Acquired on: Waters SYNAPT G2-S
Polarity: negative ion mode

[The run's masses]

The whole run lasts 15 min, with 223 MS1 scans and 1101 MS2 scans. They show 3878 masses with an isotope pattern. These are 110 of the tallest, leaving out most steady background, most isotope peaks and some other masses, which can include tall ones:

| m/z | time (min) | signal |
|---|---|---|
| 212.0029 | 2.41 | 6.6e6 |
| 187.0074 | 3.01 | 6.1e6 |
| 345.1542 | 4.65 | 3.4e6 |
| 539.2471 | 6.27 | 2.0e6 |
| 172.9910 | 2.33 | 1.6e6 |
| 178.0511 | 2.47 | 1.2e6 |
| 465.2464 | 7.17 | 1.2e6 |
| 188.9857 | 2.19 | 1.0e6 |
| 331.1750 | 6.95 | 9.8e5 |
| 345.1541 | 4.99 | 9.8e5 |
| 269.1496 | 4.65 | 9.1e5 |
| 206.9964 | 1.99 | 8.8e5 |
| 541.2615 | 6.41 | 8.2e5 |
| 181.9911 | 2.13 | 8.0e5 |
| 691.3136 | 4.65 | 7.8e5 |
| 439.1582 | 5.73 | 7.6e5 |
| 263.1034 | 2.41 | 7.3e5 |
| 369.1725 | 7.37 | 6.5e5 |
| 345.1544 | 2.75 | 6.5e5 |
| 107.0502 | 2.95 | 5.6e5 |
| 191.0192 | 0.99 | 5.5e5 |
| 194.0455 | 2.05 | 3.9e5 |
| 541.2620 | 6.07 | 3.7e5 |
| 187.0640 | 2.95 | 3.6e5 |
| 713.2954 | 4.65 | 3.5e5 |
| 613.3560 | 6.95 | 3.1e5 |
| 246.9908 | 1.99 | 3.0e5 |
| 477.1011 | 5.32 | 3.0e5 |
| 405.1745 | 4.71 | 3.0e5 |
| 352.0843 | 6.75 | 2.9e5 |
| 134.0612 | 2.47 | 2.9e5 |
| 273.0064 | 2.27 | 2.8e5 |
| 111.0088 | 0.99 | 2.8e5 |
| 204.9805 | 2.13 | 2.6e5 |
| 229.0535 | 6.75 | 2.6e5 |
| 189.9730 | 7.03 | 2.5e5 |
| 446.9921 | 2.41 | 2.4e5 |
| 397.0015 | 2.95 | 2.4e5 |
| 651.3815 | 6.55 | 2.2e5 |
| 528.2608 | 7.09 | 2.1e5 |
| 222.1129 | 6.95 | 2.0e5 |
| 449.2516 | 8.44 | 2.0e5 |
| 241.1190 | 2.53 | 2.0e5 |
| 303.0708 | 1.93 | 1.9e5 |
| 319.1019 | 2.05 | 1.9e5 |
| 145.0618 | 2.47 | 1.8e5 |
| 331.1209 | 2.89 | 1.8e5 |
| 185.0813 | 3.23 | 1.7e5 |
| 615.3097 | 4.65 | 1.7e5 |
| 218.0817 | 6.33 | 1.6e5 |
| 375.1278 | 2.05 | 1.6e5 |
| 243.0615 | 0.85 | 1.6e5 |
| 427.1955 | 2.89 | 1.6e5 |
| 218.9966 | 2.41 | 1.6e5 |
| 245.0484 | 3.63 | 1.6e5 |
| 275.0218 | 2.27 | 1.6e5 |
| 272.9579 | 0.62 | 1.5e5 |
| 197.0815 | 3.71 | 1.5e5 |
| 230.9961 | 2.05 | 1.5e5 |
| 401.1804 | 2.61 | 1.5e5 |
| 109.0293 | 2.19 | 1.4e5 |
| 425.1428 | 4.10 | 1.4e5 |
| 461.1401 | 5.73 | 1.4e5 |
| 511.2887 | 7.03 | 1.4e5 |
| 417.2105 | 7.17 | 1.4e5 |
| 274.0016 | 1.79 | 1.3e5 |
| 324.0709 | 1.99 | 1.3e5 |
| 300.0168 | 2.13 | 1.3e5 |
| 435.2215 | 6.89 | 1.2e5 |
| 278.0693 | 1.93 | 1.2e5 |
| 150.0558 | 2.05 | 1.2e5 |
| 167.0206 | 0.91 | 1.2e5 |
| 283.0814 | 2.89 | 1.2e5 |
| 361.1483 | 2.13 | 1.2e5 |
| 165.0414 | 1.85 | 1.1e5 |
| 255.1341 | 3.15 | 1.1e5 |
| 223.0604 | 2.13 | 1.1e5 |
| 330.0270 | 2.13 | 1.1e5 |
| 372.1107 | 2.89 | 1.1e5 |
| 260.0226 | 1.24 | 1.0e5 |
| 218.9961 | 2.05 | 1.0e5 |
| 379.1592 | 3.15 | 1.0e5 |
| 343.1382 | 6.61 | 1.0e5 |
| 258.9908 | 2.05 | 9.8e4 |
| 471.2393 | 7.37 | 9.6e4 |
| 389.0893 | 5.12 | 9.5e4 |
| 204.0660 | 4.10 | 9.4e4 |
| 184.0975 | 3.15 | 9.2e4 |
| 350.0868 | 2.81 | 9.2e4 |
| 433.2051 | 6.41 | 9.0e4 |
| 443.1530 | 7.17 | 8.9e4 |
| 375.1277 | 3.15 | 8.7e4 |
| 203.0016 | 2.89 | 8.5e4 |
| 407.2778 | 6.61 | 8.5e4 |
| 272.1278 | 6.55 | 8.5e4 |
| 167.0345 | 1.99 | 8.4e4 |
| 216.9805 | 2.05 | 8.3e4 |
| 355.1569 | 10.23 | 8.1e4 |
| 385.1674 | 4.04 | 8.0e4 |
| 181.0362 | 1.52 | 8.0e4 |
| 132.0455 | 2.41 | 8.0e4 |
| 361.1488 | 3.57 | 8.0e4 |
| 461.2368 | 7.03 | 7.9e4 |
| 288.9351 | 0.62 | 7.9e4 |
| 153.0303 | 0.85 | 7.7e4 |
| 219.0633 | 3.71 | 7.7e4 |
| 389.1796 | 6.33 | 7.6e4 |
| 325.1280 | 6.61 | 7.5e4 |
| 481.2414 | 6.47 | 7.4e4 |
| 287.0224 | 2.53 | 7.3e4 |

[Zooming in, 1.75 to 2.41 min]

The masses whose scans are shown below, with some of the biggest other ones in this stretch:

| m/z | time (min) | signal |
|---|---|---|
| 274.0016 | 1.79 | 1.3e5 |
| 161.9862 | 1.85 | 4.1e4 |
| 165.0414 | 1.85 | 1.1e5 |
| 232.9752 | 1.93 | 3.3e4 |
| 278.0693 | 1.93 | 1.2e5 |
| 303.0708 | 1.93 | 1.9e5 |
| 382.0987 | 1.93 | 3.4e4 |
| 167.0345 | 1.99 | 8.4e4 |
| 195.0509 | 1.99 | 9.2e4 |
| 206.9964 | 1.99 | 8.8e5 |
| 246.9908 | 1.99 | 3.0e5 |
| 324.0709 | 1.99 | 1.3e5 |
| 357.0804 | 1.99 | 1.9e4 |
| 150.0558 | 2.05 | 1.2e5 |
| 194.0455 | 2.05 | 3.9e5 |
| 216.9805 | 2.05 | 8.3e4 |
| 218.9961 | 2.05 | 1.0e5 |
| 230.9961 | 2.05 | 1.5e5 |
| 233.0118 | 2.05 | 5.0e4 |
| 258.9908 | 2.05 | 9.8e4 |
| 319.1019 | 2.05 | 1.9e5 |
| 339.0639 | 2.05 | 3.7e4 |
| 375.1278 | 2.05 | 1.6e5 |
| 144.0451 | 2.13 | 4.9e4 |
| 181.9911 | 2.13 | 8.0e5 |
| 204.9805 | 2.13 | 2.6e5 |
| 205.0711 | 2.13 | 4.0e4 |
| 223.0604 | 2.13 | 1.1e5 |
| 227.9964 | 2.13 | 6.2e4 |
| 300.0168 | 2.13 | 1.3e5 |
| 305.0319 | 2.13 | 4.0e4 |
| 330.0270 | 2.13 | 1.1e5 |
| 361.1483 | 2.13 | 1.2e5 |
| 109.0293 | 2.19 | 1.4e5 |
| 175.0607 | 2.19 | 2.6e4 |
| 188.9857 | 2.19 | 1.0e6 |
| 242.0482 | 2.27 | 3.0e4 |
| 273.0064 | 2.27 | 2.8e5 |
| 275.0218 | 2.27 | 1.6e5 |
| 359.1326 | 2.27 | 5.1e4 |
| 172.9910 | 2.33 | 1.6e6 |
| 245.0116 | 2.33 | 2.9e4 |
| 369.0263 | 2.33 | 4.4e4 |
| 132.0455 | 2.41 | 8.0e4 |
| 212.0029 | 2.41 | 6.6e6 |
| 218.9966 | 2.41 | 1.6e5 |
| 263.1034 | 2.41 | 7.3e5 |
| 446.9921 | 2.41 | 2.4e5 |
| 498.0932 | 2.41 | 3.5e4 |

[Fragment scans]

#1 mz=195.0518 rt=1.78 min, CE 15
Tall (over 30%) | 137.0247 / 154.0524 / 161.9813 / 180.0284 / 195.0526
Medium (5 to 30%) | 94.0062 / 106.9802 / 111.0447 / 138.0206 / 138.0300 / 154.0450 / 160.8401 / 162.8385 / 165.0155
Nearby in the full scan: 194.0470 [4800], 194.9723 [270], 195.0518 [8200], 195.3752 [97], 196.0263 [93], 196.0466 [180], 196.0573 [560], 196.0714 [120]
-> C7H7N4O3-; most likely C7H8N4O3 as [M-H]-. No structure assigned.

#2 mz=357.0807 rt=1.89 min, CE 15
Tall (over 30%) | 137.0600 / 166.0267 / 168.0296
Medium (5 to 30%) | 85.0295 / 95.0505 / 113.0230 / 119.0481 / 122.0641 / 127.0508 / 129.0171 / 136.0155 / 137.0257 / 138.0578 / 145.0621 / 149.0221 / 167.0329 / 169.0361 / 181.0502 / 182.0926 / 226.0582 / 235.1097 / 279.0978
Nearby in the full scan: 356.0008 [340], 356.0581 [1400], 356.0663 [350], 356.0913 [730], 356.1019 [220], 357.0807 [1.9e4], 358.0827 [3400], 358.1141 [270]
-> Precursor loses C6H8O6 to 181.0502. Formula candidates: C9H18N4O9P-, score 0.23. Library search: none.

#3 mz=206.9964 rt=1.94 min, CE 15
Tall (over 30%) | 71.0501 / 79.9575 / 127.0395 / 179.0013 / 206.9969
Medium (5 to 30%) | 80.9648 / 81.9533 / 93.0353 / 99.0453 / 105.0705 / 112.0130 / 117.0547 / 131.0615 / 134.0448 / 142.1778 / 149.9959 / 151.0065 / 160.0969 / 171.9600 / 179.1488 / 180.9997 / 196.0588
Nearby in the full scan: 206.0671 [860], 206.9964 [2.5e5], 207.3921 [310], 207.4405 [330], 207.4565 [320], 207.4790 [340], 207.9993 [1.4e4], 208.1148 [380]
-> Precursor loses CO to 179.0013, SO3 to 127.0395. Assigned ions: 179.0013 C5H7O5S-, 127.0395 C6H7O3-, 99.0453 C5H7O2-, 93.0353 C6H5O-, 80.9648 HO3S-, 71.0501 C4H7O-. C6H7O6S-; most likely C6H8O6S as [M-H]-. No structure assigned.
Possible structures for C6H8O6S [M-H]- (probability):
furaneol sulfate, CC1=C(OS(=O)(=O)O)C(=O)C(C)O1, p=9%
4.5-Dimethyl-3-hydroxy-2,5-dihydrofuran-2-one sulfate, CC1=C(OS(=O)(=O)O)C(=O)OC1C, p=6%
other, p=85%

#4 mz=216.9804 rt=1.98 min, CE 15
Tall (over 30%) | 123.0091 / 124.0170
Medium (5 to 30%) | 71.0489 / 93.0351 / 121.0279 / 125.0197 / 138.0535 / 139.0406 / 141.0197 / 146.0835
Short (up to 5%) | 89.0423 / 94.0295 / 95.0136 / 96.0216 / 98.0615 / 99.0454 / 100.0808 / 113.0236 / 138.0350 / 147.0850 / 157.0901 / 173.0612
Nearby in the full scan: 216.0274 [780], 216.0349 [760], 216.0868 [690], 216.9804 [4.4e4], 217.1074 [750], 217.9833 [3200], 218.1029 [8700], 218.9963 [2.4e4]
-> Peaks explained: 141.0197 C6H5O4-, 93.0351 C6H5O-. Ion formula probably C7H5O6S-.

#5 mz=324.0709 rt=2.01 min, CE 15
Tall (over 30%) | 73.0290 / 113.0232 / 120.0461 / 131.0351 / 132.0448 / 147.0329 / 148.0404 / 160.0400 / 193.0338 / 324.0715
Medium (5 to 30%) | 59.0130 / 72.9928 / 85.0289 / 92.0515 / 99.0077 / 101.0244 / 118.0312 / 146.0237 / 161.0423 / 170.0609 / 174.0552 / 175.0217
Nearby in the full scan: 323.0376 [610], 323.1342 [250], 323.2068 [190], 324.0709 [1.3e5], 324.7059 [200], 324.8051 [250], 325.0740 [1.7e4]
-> Precursor loses C6H8O6 to 148.0404. C14H14NO8-; most likely C14H15NO8 as [M-H]-. No structure assigned. This scan alone may not settle the call.

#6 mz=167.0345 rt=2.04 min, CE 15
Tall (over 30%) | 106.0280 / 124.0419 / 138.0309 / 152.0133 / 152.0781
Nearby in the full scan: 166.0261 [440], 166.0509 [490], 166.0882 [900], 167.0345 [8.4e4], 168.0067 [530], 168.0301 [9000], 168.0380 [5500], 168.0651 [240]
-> Ion formula probably C8H7O4-. Much of the strong signal is not assigned to this ion.

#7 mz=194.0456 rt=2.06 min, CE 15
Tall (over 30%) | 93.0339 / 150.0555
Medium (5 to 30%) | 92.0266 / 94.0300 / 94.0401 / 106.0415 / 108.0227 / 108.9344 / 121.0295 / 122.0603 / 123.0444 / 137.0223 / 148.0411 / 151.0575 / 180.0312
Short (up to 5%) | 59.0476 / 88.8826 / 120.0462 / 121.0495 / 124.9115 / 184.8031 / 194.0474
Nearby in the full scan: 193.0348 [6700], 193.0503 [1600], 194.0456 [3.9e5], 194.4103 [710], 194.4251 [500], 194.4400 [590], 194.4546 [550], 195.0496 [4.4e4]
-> Peaks explained: 150.0555 C8H8NO2-, 121.0295 C7H5O2-, 93.0339 C6H5O-. Ion formula C9H8NO4-; adduct and structure open.

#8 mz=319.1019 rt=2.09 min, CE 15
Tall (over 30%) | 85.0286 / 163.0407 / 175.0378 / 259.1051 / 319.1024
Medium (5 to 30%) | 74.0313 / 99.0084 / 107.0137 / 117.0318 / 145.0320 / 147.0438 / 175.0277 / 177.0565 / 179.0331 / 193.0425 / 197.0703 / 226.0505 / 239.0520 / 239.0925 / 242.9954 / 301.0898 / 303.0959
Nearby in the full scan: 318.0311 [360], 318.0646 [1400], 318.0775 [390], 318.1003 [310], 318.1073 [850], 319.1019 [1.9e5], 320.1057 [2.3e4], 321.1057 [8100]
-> Precursor loses H2O to 301.0898. Ion formula probably C13H19O9-. This scan alone may not settle the call.

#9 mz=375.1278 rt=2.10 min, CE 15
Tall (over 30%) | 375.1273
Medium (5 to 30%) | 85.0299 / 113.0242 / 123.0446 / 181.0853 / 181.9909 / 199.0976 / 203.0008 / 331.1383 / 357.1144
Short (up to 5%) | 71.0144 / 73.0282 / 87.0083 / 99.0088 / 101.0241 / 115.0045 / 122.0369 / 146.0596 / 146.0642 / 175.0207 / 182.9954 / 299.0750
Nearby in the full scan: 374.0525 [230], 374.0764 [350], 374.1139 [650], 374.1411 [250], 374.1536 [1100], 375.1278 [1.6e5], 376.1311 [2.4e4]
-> Precursor loses CO2 to 331.1383, C6H8O6 to 199.0976. Assigned ions: 331.1383 C15H23O8-, 199.0976 C10H15O4-, 181.0853 C10H13O3-, 123.0446 C7H7O2-, 113.0242 C5H5O3-, 85.0299 C4H5O2-. Ion formula probably C16H23O10-.

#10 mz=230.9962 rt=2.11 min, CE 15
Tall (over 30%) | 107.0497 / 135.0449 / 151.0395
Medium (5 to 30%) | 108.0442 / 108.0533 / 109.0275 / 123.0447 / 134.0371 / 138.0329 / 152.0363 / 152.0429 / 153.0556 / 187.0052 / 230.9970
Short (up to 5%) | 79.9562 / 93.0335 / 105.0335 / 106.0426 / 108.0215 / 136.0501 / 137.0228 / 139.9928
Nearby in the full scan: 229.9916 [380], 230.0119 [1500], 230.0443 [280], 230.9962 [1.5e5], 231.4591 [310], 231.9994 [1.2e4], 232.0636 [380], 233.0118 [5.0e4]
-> Fragment formulas: 187.0052 C7H7O4S-, 151.0395 C8H7O3-, 135.0449 C8H7O2-, 107.0497 C7H7O-. C8H7O6S-; most likely C8H8O6S as [M-H]-. No structure assigned. Likely class: Organic sulfuric acids and derivatives.

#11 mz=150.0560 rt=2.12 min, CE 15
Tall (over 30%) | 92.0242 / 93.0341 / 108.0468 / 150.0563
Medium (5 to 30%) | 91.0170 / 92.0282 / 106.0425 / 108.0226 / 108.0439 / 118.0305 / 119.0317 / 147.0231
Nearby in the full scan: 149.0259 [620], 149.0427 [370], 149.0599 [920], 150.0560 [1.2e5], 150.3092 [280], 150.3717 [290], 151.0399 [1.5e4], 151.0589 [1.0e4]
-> Elutes with scan 7, whose fragments include this mass, so it may be a piece formed before the scan. Going by this scan only: Precursor loses CH4O to 118.0305. Ion formula C8H8NO2-; adduct and structure open. This scan alone may not settle the call.

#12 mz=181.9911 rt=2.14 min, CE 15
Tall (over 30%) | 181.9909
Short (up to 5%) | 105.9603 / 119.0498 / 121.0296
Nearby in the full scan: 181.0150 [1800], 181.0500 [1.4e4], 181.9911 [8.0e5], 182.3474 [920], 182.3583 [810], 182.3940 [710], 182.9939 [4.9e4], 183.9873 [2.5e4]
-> Likely Saccharin, O=C1NS(=O)(=O)c2ccccc21 (C7H5NO3S, [M-H]-).
Possible structures for C7H5NO3S [M-H]- (probability):
Saccharin, O=C1NS(=O)(=O)c2ccccc21, p=85%
other, p=15%

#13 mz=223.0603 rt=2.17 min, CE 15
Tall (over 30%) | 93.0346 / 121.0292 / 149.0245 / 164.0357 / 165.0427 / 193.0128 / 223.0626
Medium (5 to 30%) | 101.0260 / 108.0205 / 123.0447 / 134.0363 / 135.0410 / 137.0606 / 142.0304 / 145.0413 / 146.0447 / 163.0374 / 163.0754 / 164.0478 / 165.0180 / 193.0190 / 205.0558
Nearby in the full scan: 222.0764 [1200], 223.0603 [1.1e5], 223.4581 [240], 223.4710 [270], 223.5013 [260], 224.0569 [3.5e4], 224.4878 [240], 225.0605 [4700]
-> Assigned ions: 193.0128 C9H5O5-, 149.0245 C8H5O3-, 121.0292 C7H5O2-. Ion formula C11H11O5-; adduct and structure open.

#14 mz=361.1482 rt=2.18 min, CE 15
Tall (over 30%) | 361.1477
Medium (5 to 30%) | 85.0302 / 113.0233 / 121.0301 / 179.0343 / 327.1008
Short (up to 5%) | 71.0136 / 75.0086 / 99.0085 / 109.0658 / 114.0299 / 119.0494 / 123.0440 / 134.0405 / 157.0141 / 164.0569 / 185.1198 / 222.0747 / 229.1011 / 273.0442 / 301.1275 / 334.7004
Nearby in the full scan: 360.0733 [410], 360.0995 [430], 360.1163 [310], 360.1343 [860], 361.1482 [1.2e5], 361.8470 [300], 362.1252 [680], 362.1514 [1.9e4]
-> Precursor loses C2H4O2 to 301.1275. Ion formula probably C16H25O9-. This scan alone may not settle the call.

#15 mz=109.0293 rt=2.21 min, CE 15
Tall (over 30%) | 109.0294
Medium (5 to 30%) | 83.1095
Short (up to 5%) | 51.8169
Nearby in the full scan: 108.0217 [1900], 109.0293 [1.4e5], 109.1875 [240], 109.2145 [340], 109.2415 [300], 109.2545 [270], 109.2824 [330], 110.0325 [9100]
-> Ion formula C6H5O2-; adduct and structure open. Possibly formed in the source.

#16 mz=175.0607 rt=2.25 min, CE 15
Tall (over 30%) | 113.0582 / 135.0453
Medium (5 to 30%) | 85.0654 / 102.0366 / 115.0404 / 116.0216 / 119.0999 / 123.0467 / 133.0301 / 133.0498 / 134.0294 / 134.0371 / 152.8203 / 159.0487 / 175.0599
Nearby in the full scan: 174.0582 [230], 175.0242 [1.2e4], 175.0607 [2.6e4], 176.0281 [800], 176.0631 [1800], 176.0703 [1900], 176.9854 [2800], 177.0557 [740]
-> Precursor loses C2H2O to 133.0498, C2H4O2 to 115.0404. Ion formula probably C7H11O5-. Much of the strong signal is not assigned to this ion.

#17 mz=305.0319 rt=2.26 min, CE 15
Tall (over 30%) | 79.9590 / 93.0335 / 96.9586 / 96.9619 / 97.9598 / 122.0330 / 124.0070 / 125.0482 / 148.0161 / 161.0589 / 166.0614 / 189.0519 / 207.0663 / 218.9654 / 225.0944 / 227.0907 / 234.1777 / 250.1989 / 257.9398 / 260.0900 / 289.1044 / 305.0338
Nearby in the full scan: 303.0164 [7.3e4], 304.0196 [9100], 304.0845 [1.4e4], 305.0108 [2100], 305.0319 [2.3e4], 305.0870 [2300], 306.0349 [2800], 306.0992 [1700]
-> Ion formula C11H13O8S-; adduct and structure open. This scan alone may not settle the call. Much of the strong signal is not assigned to this ion.

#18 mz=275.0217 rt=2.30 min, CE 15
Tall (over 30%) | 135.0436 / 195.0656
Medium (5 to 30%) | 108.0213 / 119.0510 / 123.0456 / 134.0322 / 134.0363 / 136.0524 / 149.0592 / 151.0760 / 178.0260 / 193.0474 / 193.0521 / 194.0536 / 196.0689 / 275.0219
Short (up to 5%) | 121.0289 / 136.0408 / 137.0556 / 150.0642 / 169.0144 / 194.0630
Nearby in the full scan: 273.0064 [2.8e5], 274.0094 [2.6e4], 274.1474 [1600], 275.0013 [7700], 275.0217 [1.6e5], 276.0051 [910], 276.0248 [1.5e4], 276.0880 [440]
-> Precursor loses SO3 to 195.0656. Assigned ions: 195.0656 C10H11O4-, 135.0436 C8H7O2-. [M-H]- of C10H12O7S; a weak lead is Dihydro-ferulic acid sulfate, COc1cc(CCC(=O)O)ccc1OS(=O)(=O)O or something close to it. Likely class: Phenylpropanoic acids.
Possible structures for C10H12O7S [M-H]- (probability):
Dihydro-ferulic acid sulfate, COc1cc(CCC(=O)O)ccc1OS(=O)(=O)O, p=23%
COc1ccc(CCC(=O)O)cc1OS(=O)(=O)O, p=9%
other, p=68%

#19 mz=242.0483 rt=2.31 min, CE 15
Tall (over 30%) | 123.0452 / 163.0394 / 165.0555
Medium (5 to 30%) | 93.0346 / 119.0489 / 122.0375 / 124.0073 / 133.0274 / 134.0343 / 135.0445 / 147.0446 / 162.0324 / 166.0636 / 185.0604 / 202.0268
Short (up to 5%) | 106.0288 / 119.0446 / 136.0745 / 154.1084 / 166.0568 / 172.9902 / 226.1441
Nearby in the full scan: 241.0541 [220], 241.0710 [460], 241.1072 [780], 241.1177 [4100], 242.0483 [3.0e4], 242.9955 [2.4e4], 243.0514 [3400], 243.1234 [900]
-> Tentatively phenylacetyltaurine, O=C(Cc1ccccc1)NCCS(=O)(=O)O (C10H13NO4S, [M-H]-). Likely class: Benzene and substituted derivatives. This scan alone may not settle the call.
Possible structures for C10H13NO4S [M-H]- (probability):
phenylacetyltaurine, O=C(Cc1ccccc1)NCCS(=O)(=O)O, p=69%
other, p=31%

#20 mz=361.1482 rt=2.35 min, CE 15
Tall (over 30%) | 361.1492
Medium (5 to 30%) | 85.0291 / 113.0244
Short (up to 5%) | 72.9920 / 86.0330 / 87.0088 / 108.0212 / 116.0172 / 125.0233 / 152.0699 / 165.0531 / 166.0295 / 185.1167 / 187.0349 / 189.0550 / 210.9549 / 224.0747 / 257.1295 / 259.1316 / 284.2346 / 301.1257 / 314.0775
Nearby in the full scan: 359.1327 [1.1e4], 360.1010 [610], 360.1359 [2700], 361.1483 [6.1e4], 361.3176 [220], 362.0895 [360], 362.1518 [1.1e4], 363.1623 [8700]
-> Precursor loses C2H4O2 to 301.1257, C6H8O6 to 185.1167. Assigned ions: 113.0244 C5H5O3-, 85.0291 C4H5O2-. Ion formula probably C16H25O9-.

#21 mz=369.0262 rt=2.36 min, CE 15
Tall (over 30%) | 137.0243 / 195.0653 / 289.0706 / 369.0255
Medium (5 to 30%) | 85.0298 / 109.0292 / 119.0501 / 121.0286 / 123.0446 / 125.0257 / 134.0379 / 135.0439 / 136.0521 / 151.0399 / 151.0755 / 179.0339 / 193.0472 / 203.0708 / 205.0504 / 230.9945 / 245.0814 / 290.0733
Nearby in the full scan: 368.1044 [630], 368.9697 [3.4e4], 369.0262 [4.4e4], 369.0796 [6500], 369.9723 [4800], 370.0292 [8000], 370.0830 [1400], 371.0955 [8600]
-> Precursor loses SO3 to 289.0706. Formula candidates: C15H13O9S-, score 0.15. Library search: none. The spectrum may be mixed.

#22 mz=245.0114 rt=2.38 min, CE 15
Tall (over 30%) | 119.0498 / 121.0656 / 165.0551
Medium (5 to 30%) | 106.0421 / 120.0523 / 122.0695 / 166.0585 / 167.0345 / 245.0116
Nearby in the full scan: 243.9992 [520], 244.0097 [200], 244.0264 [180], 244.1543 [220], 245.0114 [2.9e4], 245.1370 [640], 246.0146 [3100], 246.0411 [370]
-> Assigned ions: 165.0551 C9H9O3-, 121.0656 C8H9O-. Level 2: 3-(3-Hydroxyphenyl)propionic acid sulfate | C9H10O6S | [M-H]- | O=C(O)CCc1cccc(OS(=O)(=O)O)c1

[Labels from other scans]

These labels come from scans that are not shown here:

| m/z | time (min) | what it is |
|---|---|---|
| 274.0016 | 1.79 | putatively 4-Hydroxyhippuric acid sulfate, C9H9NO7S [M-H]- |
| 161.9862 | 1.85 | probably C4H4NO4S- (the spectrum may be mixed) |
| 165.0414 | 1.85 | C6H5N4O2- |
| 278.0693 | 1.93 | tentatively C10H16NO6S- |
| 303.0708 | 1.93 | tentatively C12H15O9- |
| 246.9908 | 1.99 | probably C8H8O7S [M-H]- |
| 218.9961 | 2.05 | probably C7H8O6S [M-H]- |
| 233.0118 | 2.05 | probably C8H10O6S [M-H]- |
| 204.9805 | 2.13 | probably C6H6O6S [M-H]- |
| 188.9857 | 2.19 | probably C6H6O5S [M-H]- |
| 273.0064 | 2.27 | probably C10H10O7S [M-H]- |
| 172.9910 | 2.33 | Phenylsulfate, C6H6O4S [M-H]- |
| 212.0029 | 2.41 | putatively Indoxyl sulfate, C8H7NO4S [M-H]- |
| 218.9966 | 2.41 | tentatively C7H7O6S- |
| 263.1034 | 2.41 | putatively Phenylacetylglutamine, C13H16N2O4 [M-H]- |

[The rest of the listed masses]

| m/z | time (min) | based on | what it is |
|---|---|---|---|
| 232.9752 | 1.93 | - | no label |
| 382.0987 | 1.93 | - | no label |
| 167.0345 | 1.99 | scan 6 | tentatively C8H7O4- (the spectrum may be mixed) |
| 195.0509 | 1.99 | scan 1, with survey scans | probably an isotope peak of 194.0455, and not the ion that its scan alone suggests |
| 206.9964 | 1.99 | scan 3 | probably C6H8O6S [M-H]- |
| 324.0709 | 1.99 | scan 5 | probably C14H15NO8 [M-H]- |
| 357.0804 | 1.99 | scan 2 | no label |
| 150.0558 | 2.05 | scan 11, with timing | C8H8NO2-, probably an in-source fragment of the molecule that gives 194.0455 (C9H8NO4-) |
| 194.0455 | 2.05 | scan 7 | C9H8NO4- |
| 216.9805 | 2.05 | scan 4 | tentatively C7H5O6S- |
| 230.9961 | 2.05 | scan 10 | probably C8H8O6S [M-H]- |
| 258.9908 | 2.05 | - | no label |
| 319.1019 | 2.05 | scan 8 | tentatively C13H19O9- |
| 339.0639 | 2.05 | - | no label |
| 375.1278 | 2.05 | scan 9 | tentatively C16H23O10- |
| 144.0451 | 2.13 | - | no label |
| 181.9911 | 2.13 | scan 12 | likely Saccharin, C7H5NO3S [M-H]- |
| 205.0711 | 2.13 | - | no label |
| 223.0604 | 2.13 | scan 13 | C11H11O5- |
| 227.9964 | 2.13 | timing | probably [M+HCOO]- of the molecule that gives 181.9911 (likely Saccharin) |
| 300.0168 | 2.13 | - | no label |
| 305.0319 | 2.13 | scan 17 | probably C11H13O8S- (the spectrum may be mixed) |
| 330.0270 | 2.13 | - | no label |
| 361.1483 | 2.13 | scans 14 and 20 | tentatively C16H25O9- |
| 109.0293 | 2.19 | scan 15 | probably C6H5O2- |
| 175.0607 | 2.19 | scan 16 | tentatively C7H11O5- (the spectrum may be mixed) |
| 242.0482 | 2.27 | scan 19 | tentatively phenylacetyltaurine, C10H13NO4S [M-H]- |
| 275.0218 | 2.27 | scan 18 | tentatively Dihydro-ferulic acid sulfate or an isomer, C10H12O7S [M-H]- |
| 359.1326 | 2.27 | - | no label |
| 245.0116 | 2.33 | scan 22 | putatively 3-(3-Hydroxyphenyl)propionic acid sulfate, C9H10O6S [M-H]- |
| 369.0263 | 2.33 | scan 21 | no label |
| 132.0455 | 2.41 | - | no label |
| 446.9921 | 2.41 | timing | probably [2M+Na-2H]- of the molecule that gives 212.0029 (putatively Indoxyl sulfate) |
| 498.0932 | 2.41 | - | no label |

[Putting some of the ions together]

- At 2.13 min, 2 masses probably come from one molecule, likely Saccharin (C7H5NO3S): 181.9911 [M-H]- and 227.9964 [M+HCOO]-.
- At 2.41 min, 2 masses probably come from one molecule, putatively Indoxyl sulfate (C8H7NO4S): 212.0029 [M-H]- and 446.9921 [2M+Na-2H]-.